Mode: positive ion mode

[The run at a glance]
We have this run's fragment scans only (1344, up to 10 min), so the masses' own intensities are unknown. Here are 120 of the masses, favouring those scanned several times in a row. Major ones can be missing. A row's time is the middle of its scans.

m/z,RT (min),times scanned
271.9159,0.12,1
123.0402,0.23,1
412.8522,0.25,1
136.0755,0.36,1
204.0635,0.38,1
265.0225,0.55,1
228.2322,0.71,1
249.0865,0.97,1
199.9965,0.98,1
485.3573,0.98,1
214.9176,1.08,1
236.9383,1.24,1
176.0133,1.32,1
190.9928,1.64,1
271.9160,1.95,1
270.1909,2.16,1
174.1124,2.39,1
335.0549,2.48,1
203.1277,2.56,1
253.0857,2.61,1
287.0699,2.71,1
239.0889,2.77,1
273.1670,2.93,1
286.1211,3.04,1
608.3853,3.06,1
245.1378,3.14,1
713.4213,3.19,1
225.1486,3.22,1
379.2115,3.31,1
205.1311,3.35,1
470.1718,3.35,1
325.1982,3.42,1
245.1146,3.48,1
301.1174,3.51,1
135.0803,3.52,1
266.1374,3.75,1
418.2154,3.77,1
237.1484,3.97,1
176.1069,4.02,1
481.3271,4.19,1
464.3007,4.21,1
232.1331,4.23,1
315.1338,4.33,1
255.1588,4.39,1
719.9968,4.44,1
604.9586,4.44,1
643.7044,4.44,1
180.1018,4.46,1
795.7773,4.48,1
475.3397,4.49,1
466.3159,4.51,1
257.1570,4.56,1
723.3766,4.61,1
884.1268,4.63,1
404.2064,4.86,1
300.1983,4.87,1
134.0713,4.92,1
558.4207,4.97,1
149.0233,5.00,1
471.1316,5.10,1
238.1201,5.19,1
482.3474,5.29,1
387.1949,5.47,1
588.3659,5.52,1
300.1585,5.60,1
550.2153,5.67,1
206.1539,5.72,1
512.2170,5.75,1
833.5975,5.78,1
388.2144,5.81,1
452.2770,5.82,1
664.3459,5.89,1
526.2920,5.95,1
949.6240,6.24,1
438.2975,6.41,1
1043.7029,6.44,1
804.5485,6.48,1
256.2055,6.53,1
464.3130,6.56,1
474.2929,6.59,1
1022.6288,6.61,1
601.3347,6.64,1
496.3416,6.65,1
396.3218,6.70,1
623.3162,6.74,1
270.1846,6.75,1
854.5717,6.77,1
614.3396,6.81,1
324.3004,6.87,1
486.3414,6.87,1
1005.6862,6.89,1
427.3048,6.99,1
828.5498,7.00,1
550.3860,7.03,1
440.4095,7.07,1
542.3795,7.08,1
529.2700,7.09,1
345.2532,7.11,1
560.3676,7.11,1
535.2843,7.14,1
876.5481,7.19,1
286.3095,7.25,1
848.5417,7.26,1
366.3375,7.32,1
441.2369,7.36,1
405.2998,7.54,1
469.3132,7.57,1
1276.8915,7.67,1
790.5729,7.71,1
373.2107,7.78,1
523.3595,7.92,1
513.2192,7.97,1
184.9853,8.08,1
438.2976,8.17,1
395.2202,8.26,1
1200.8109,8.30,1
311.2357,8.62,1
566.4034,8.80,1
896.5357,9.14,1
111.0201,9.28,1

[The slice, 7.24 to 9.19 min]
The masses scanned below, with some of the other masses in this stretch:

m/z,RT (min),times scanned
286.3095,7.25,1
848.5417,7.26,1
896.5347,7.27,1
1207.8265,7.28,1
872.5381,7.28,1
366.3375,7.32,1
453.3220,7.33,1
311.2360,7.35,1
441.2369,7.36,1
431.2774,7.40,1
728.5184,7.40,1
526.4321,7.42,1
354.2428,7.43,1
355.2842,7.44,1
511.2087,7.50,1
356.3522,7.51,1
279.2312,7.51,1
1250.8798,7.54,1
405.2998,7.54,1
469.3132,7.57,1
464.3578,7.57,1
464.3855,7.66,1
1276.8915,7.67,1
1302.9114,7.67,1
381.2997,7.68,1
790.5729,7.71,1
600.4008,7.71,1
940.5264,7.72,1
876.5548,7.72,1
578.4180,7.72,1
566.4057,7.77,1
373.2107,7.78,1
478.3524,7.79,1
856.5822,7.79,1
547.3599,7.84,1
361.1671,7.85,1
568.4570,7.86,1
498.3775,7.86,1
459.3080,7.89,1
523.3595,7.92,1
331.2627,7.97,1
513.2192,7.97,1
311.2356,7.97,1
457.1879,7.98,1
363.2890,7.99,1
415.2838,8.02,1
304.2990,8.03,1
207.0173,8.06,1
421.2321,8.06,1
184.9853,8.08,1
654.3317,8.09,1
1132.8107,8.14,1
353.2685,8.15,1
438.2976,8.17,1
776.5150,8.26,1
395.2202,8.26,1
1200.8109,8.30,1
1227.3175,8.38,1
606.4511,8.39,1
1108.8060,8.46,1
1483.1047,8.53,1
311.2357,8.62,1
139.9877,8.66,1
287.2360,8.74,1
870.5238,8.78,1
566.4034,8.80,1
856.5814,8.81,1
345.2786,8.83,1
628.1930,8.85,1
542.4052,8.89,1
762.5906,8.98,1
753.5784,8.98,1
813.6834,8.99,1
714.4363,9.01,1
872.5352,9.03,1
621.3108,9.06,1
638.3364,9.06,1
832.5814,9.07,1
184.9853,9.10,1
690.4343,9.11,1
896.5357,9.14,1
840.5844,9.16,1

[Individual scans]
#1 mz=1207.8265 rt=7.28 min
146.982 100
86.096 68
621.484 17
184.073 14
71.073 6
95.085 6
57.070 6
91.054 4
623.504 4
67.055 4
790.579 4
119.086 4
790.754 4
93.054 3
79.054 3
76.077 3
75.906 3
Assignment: Small ions: 95.085 C7H11+, 86.096 C5H12N+, 57.070 C4H9+.

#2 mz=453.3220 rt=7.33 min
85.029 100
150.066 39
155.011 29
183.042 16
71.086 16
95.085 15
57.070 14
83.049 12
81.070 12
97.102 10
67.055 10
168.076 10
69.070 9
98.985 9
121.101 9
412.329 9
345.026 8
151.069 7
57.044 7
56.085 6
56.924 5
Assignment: Small ions: 168.076 C7H10N3O2+, 121.101 C9H13+, 97.102 C7H13+, 95.085 C7H11+, 85.029 C4H5O2+, 83.049 C5H7O+, 81.070 C6H9+, 71.086 C5H11+, 69.070 C5H9+, 67.055 C5H7+, 57.070 C4H9+. Tentative formulas, best first: C27H41N4O2+ 0.09.

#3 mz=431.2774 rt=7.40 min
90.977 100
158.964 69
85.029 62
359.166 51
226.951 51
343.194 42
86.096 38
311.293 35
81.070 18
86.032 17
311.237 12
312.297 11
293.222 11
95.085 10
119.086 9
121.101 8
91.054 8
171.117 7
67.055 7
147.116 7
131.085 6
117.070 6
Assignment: Small ions: 171.117 C13H15+, 131.085 C10H11+, 121.101 C9H13+, 119.086 C9H11+, 117.070 C9H9+, 95.085 C7H11+, 91.054 C7H7+, 86.096 C5H12N+, 85.029 C4H5O2+, 81.070 C6H9+, 67.055 C5H7+. Commonly read as 86.096 (leucine or isoleucine immonium), though other structures fit.

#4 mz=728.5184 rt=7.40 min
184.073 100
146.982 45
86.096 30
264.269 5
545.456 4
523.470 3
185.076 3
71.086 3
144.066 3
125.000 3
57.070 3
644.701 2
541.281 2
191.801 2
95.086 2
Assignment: Tentative composition C38H76NNaO8P+. Likely class: Glycerophospholipids.
Peak assignments: 86.096: C5H12N+ | 146.982: C2H5NaO4P+ | 264.269: C18H34N+

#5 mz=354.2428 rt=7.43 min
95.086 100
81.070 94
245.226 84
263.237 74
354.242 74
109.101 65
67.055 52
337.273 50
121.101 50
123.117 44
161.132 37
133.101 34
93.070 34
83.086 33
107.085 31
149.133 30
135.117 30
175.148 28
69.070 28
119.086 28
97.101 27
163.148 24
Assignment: Tentative formulas, best first: C23H32NO2+ 0.86. Assuming C23H32NO2+: fragment formulas: 245.226 C18H29+, 175.148 C13H19+, 163.148 C12H19+, 161.132 C12H17+, 149.133 C11H17+, 135.117 C10H15+, 133.101 C10H13+, 123.117 C9H15+, 121.101 C9H13+, 119.086 C9H11+, 109.101 C8H13+, 107.085 C8H11+, 97.101 C7H13+, 95.086 C7H11+, 93.070 C7H9+, 83.086 C6H11+, 81.070 C6H9+, 69.070 C5H9+, 67.055 C5H7+.

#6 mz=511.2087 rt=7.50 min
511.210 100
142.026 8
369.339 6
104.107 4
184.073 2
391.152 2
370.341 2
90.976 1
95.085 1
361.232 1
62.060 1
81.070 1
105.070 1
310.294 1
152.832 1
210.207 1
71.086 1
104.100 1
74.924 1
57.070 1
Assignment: Tentative composition C30H32NaO6+. A better scan would help confirm this.

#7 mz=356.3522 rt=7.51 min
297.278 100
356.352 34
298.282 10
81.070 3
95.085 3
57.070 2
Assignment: Tentatively 2-heptadecanoyloxyethyl(trimethyl)azanium, CCCCCCCCCCCCCCCCC(=O)OCC[N+](C)(C)C or a related isomer (C22H46NO2, [M]+). Likely class: Organonitrogen compounds.
Peak assignments: 297.278: C19H37O2+ | 356.352: C22H46NO2+ precursor

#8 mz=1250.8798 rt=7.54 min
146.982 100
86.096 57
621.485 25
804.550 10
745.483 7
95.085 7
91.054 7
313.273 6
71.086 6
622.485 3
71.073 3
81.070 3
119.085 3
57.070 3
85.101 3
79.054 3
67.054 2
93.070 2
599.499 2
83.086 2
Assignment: Small ions: 95.085 C7H11+, 91.054 C7H7+, 86.096 C5H12N+, 71.086 C5H11+. Commonly read as 86.096 (leucine or isoleucine immonium), though other structures fit.

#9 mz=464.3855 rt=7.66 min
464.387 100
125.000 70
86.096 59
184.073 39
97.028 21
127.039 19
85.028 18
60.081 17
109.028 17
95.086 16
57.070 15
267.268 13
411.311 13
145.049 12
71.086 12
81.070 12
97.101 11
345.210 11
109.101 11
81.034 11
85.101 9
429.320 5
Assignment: Small ions: 127.039 C6H7O3+, 109.101 C8H13+, 109.028 C6H5O2+, 97.101 C7H13+, 97.028 C5H5O2+, 95.086 C7H11+, 86.096 C5H12N+, 85.101 C6H13+, 85.028 C4H5O2+, 81.070 C6H9+, 81.034 C5H5O+, 71.086 C5H11+, 60.081 C3H10N+, 57.070 C4H9+. Commonly read as 85.028 (the acylcarnitine marker), though other structures fit. Tentative formulas, best first: C25H55NO4P+ 0.09.

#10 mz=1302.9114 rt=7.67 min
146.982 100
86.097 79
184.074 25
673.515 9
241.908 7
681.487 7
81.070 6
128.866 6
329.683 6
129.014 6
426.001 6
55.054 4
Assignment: Small ions: 86.097 C5H12N+, 81.070 C6H9+.

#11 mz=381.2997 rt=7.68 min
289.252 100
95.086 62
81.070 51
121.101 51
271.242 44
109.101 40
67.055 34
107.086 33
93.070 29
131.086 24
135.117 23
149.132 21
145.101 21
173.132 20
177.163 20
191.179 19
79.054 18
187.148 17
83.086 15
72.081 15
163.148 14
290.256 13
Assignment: Likely formula C23H40O4 ([M+H]+, ion C23H41O4+). Likely class: Glycerolipids.
Peak assignments: 67.055: C5H7+ | 79.054: C6H7+ | 81.070: C6H9+ | 83.086: C6H11+ | 93.070: C7H9+ | 95.086: C7H11+ | 107.086: C8H11+ | 109.101: C8H13+ | 121.101: C9H13+ | 131.086: C10H11+ | 135.117: C10H15+ | 145.101: C11H13+ | 149.132: C11H17+ | 163.148: C12H19+ | 173.132: C13H17+ | 177.163: C13H21+ | 187.148: C14H19+ | 191.179: C14H23+ | 271.242: C20H31+ | 289.252: C20H33O+

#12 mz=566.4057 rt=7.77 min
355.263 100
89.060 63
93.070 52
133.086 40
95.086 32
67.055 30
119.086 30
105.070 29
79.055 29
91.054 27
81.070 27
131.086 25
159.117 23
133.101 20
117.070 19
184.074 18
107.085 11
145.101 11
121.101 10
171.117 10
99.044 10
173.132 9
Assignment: Likely formula C32H52O7 ([M+NH4]+, ion C32H56NO7+).
Peak assignments: 67.055: C5H7+ | 79.055: C6H7+ | 81.070: C6H9+ | 91.054: C7H7+ | 93.070: C7H9+ | 95.086: C7H11+ | 99.044: C5H7O2+ | 105.070: C8H9+ | 107.085: C8H11+ | 117.070: C9H9+ | 119.086: C9H11+ | 121.101: C9H13+ | 131.086: C10H11+ | 133.101: C10H13+ | 145.101: C11H13+ | 159.117: C12H15+ | 171.117: C13H15+ | 173.132: C13H17+

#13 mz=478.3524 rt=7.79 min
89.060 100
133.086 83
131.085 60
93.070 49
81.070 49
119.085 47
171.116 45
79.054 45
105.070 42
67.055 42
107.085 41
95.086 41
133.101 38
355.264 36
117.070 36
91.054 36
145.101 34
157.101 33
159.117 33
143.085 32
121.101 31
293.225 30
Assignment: Likely formula C28H44O5 ([M+NH4]+, ion C28H48NO5+).
Peak assignments: 67.055: C5H7+ | 79.054: C6H7+ | 81.070: C6H9+ | 91.054: C7H7+ | 93.070: C7H9+ | 95.086: C7H11+ | 105.070: C8H9+ | 107.085: C8H11+ | 117.070: C9H9+ | 119.085: C9H11+ | 121.101: C9H13+ | 131.085: C10H11+ | 133.101: C10H13+ | 143.085: C11H11+ | 145.101: C11H13+ | 157.101: C12H13+ | 159.117: C12H15+ | 171.116: C13H15+
Possible structures for C28H44O5 [M+NH4]+ (probability): CCC=CCC=CCC=CCC=CCC=CCC=CCCC(=O)OCCOCCOCCO (in silico), p=21% | not listed, p=79%

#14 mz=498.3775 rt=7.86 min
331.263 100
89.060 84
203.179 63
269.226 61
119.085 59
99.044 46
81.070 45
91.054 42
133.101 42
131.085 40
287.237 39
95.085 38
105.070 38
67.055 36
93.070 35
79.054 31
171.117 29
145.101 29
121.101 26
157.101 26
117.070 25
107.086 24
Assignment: Likely formula C28H48O6 ([M+NH4]+, ion C28H52NO6+). Likely class: Fatty Acyls.
Peak assignments: 67.055: C5H7+ | 79.054: C6H7+ | 81.070: C6H9+ | 91.054: C7H7+ | 93.070: C7H9+ | 95.085: C7H11+ | 99.044: C5H7O2+ | 105.070: C8H9+ | 107.086: C8H11+ | 117.070: C9H9+ | 119.085: C9H11+ | 121.101: C9H13+ | 131.085: C10H11+ | 133.101: C10H13+ | 145.101: C11H13+ | 157.101: C12H13+ | 171.117: C13H15+ | 203.179: C15H23+ | 269.226: C20H29+

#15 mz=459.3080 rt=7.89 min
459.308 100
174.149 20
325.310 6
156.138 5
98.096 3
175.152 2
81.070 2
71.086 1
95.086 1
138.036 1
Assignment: Ion formula C26H44NaO5+; adduct and structure open. Another ion of the same compound would help confirm this.

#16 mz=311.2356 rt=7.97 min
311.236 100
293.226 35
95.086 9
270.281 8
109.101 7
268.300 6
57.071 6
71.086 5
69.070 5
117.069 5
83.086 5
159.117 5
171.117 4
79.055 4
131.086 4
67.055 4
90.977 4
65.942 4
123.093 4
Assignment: Ion formula C22H31O+; adduct and structure open. A better scan would help confirm this.
Peak assignments: 57.071: C4H9+ | 67.055: C5H7+ | 69.070: C5H9+ | 71.086: C5H11+ | 79.055: C6H7+ | 83.086: C6H11+ | 95.086: C7H11+ | 109.101: C8H13+ | 117.069: C9H9+ | 131.086: C10H11+ | 159.117: C12H15+ | 171.117: C13H15+ | 293.226: C22H29+ | 311.236: C22H31O+ precursor

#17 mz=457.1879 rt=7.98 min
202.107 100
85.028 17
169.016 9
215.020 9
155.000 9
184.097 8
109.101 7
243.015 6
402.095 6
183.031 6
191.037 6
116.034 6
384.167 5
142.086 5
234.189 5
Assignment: Small ions: 116.034 C4H6NO3+, 109.101 C8H13+, 85.028 C4H5O2+.

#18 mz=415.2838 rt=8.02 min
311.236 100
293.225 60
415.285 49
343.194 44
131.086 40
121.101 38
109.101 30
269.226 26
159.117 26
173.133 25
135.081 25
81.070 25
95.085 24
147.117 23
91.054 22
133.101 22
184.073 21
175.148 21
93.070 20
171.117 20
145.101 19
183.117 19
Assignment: Tentative composition C26H39O4+.
Peak assignments: 81.070: C6H9+ | 91.054: C7H7+ | 93.070: C7H9+ | 95.085: C7H11+ | 109.101: C8H13+ | 121.101: C9H13+ | 131.086: C10H11+ | 133.101: C10H13+ | 135.081: C9H11O+ | 145.101: C11H13+ | 147.117: C11H15+ | 159.117: C12H15+ | 171.117: C13H15+ | 173.133: C13H17+ | 175.148: C13H19+ | 183.117: C14H15+ | 269.226: C20H29+ | 293.225: C22H29+ | 311.236: C22H31O+ | 415.285: C26H39O4+ precursor

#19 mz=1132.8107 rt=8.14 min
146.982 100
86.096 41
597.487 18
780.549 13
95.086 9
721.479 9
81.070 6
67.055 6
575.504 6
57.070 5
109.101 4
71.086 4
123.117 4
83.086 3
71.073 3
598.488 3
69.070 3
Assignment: Small ions: 95.086 C7H11+, 86.096 C5H12N+, 81.070 C6H9+, 67.055 C5H7+. Commonly read as 86.096 (leucine or isoleucine immonium), though other structures fit.

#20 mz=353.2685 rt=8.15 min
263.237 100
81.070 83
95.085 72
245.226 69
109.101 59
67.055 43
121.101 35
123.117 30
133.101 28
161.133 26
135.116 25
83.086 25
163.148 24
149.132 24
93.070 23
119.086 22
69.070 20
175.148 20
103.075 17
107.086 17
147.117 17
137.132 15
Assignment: Tentatively the lipid FA 18:2 ester of lactic acid (C21H36O4, [M+H]+).
Peak assignments: 67.055: C5H7+ | 69.070: C5H9+ | 81.070: C6H9+ | 83.086: C6H11+ | 93.070: C7H9+ | 95.085: C7H11+ | 103.075: C5H11O2+ | 107.086: C8H11+ | 109.101: C8H13+ | 119.086: C9H11+ | 121.101: C9H13+ | 123.117: C9H15+ | 133.101: C10H13+ | 135.116: C10H15+ | 137.132: C10H17+ | 147.117: C11H15+ | 149.132: C11H17+ | 161.133: C12H17+ | 163.148: C12H19+ | 175.148: C13H19+ | 245.226: C18H29+ | 263.237: C18H31O+

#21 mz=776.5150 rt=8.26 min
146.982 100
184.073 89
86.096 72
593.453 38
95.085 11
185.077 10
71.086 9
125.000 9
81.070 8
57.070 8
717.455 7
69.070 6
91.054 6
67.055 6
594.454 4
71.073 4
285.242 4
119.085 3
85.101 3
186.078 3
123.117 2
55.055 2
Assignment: Small ions: 95.085 C7H11+, 91.054 C7H7+, 86.096 C5H12N+, 81.070 C6H9+, 71.086 C5H11+, 69.070 C5H9+, 67.055 C5H7+, 57.070 C4H9+.

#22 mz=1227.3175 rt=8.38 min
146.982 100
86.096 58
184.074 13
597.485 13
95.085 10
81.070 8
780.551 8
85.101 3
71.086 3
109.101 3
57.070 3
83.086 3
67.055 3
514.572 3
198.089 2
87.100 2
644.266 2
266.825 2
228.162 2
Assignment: Small ions: 95.085 C7H11+, 86.096 C5H12N+, 81.070 C6H9+.

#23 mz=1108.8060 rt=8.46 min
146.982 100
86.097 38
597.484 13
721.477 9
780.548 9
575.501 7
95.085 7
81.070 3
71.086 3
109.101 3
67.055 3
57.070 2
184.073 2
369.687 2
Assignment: Small ions: 95.085 C7H11+, 86.097 C5H12N+.

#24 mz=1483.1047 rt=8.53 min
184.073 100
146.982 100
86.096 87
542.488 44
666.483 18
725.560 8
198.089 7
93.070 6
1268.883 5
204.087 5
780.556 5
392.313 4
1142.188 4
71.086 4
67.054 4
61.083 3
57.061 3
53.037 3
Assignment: Small ions: 93.070 C7H9+, 86.096 C5H12N+.

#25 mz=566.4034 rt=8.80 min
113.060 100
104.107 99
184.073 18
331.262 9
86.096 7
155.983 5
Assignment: Small ions: 113.060 C6H9O2+, 104.107 C5H14NO+, 86.096 C5H12N+. Commonly read as 104.107 (choline), though other structures fit. Tentative formulas, best first: C32H56NO7+ 0.40.

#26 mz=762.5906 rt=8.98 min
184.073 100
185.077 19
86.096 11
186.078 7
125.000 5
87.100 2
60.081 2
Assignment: Probably PC 34:1, C42H82NO8P, as [M+H]+. What was isolated is the M+2 isotope of that ion.

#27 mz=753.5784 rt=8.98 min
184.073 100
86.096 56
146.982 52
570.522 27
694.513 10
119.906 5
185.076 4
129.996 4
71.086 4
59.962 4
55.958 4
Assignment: Tentative composition C41H81N2NaO6P+. What was isolated is the M+2 isotope of that ion.

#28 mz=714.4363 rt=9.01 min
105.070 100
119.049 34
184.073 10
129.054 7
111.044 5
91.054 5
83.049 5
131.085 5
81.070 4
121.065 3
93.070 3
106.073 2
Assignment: Small ions: 129.054 C6H9O3+, 111.044 C6H7O2+, 105.070 C8H9+. Tentative formulas, best first: C44H60NO7+ 0.36.

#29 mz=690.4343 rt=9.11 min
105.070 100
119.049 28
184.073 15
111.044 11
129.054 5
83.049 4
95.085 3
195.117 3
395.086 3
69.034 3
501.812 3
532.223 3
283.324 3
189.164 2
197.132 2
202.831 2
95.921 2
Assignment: Tentative formulas, best first: C35H65NO10P+ 0.52. Assuming C35H65NO10P+: fragment formulas: 184.073 C5H15NO4P+, 129.054 C6H9O3+, 119.049 C8H7O+, 111.044 C6H7O2+, 105.070 C8H9+, 83.049 C5H7O+.

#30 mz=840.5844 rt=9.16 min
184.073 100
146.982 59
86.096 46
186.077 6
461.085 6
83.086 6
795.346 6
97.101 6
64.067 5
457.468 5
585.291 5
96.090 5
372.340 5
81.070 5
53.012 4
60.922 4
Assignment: Tentative composition C48H84NNaO7P+. Likely class: Glycerophospholipids. A better scan would help confirm this.
Peak assignments: 81.070: C6H9+ | 83.086: C6H11+ | 86.096: C5H12N+ | 97.101: C7H13+ | 146.982: C2H5NaO4P+

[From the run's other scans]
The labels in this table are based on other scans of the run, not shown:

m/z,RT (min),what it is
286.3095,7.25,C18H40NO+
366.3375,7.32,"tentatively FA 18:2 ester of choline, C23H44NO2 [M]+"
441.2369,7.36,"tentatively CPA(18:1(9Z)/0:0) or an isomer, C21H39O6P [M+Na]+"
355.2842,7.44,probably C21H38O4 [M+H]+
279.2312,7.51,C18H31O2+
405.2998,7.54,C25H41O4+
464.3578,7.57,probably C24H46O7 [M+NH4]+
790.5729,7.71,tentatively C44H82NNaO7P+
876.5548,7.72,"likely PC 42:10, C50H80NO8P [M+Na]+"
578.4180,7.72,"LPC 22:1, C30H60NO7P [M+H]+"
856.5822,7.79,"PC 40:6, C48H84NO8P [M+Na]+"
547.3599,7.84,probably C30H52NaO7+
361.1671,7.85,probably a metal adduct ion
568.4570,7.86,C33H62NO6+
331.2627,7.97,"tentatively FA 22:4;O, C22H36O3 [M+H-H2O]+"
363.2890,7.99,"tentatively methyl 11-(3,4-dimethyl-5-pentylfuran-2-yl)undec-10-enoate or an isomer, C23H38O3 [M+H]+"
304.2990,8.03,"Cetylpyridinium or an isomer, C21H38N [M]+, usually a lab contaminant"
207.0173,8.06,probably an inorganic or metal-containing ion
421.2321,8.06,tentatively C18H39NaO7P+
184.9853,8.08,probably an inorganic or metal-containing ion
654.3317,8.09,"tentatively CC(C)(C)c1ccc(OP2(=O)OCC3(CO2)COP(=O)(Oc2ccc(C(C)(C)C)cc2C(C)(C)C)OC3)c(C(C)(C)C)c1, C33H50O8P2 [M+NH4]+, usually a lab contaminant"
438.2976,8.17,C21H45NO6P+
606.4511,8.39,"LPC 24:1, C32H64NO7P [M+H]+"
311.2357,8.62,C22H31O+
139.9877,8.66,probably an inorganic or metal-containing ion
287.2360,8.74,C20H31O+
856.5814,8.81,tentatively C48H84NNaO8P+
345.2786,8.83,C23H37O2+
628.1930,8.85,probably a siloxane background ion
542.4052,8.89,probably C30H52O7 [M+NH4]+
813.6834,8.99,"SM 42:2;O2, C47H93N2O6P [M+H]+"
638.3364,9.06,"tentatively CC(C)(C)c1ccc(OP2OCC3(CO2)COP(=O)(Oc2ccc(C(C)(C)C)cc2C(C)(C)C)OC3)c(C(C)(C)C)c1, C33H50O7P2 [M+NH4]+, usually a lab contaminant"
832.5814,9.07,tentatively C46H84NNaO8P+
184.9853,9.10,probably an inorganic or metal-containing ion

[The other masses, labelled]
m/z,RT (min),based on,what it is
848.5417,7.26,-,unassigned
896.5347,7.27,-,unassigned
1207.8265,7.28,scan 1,unassigned
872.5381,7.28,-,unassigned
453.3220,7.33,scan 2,unassigned
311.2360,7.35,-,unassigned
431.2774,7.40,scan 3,unassigned
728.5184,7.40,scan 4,tentatively C38H76NNaO8P+
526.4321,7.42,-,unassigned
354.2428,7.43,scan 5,unassigned
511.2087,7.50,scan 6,tentatively C30H32NaO6+
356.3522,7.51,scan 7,"tentatively 2-heptadecanoyloxyethyl(trimethyl)azanium or an isomer, C22H46NO2 [M]+"
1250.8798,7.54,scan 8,unassigned
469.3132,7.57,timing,probably [M+Na]+ of the molecule that gives 464.3578 (C24H46O7)
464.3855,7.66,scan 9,unassigned
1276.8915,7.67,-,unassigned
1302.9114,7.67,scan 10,unassigned
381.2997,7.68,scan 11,probably C23H40O4 [M+H]+
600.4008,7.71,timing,probably [M+Na]+ of the molecule that gives 578.4180 (LPC 22:1)
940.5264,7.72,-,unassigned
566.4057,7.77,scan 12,probably C32H52O7 [M+NH4]+
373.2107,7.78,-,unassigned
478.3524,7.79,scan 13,probably C28H44O5 [M+NH4]+
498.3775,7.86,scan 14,probably C28H48O6 [M+NH4]+
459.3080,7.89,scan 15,probably C26H44NaO5+
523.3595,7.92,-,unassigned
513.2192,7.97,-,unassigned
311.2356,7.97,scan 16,probably C22H31O+
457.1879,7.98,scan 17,unassigned
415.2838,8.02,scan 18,tentatively C26H39O4+
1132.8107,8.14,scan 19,unassigned
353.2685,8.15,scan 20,"tentatively FA 18:2 ester of lactic acid, C21H36O4 [M+H]+"
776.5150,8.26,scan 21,unassigned
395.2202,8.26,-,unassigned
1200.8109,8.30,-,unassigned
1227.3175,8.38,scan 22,unassigned
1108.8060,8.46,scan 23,unassigned
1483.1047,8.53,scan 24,unassigned
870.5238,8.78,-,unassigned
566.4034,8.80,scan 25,unassigned
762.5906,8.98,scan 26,perhaps an isotope peak of C42H83NO8P+
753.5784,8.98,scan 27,perhaps an isotope peak of C41H81N2NaO6P+
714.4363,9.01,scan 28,unassigned
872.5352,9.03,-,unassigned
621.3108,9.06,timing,"probably [M+H]+ of the molecule that gives 638.3364 (C33H50O7P2), usually a lab contaminant"
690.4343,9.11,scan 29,unassigned
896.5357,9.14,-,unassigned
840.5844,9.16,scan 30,tentatively C48H84NNaO7P+

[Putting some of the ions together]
- At 7.57 min, 2 masses probably come from one molecule, C24H46O7: 464.3578 [M+NH4]+ and 469.3132 [M+Na]+.
- At 7.72 min, 2 masses probably come from one molecule, LPC 22:1 (C30H60NO7P): 578.4180 [M+H]+ and 600.4008 [M+Na]+.
- At 9.06 min, 2 masses probably come from one molecule, tentatively CC(C)(C)c1ccc(OP2OCC3(CO2)COP(=O)(Oc2ccc(C(C)(C)C)cc2C(C)(C)C)OC3)c(C(C)(C)C)c1 (C33H50O7P2), usually a lab contaminant: 638.3364 [M+NH4]+ and 621.3108 [M+H]+.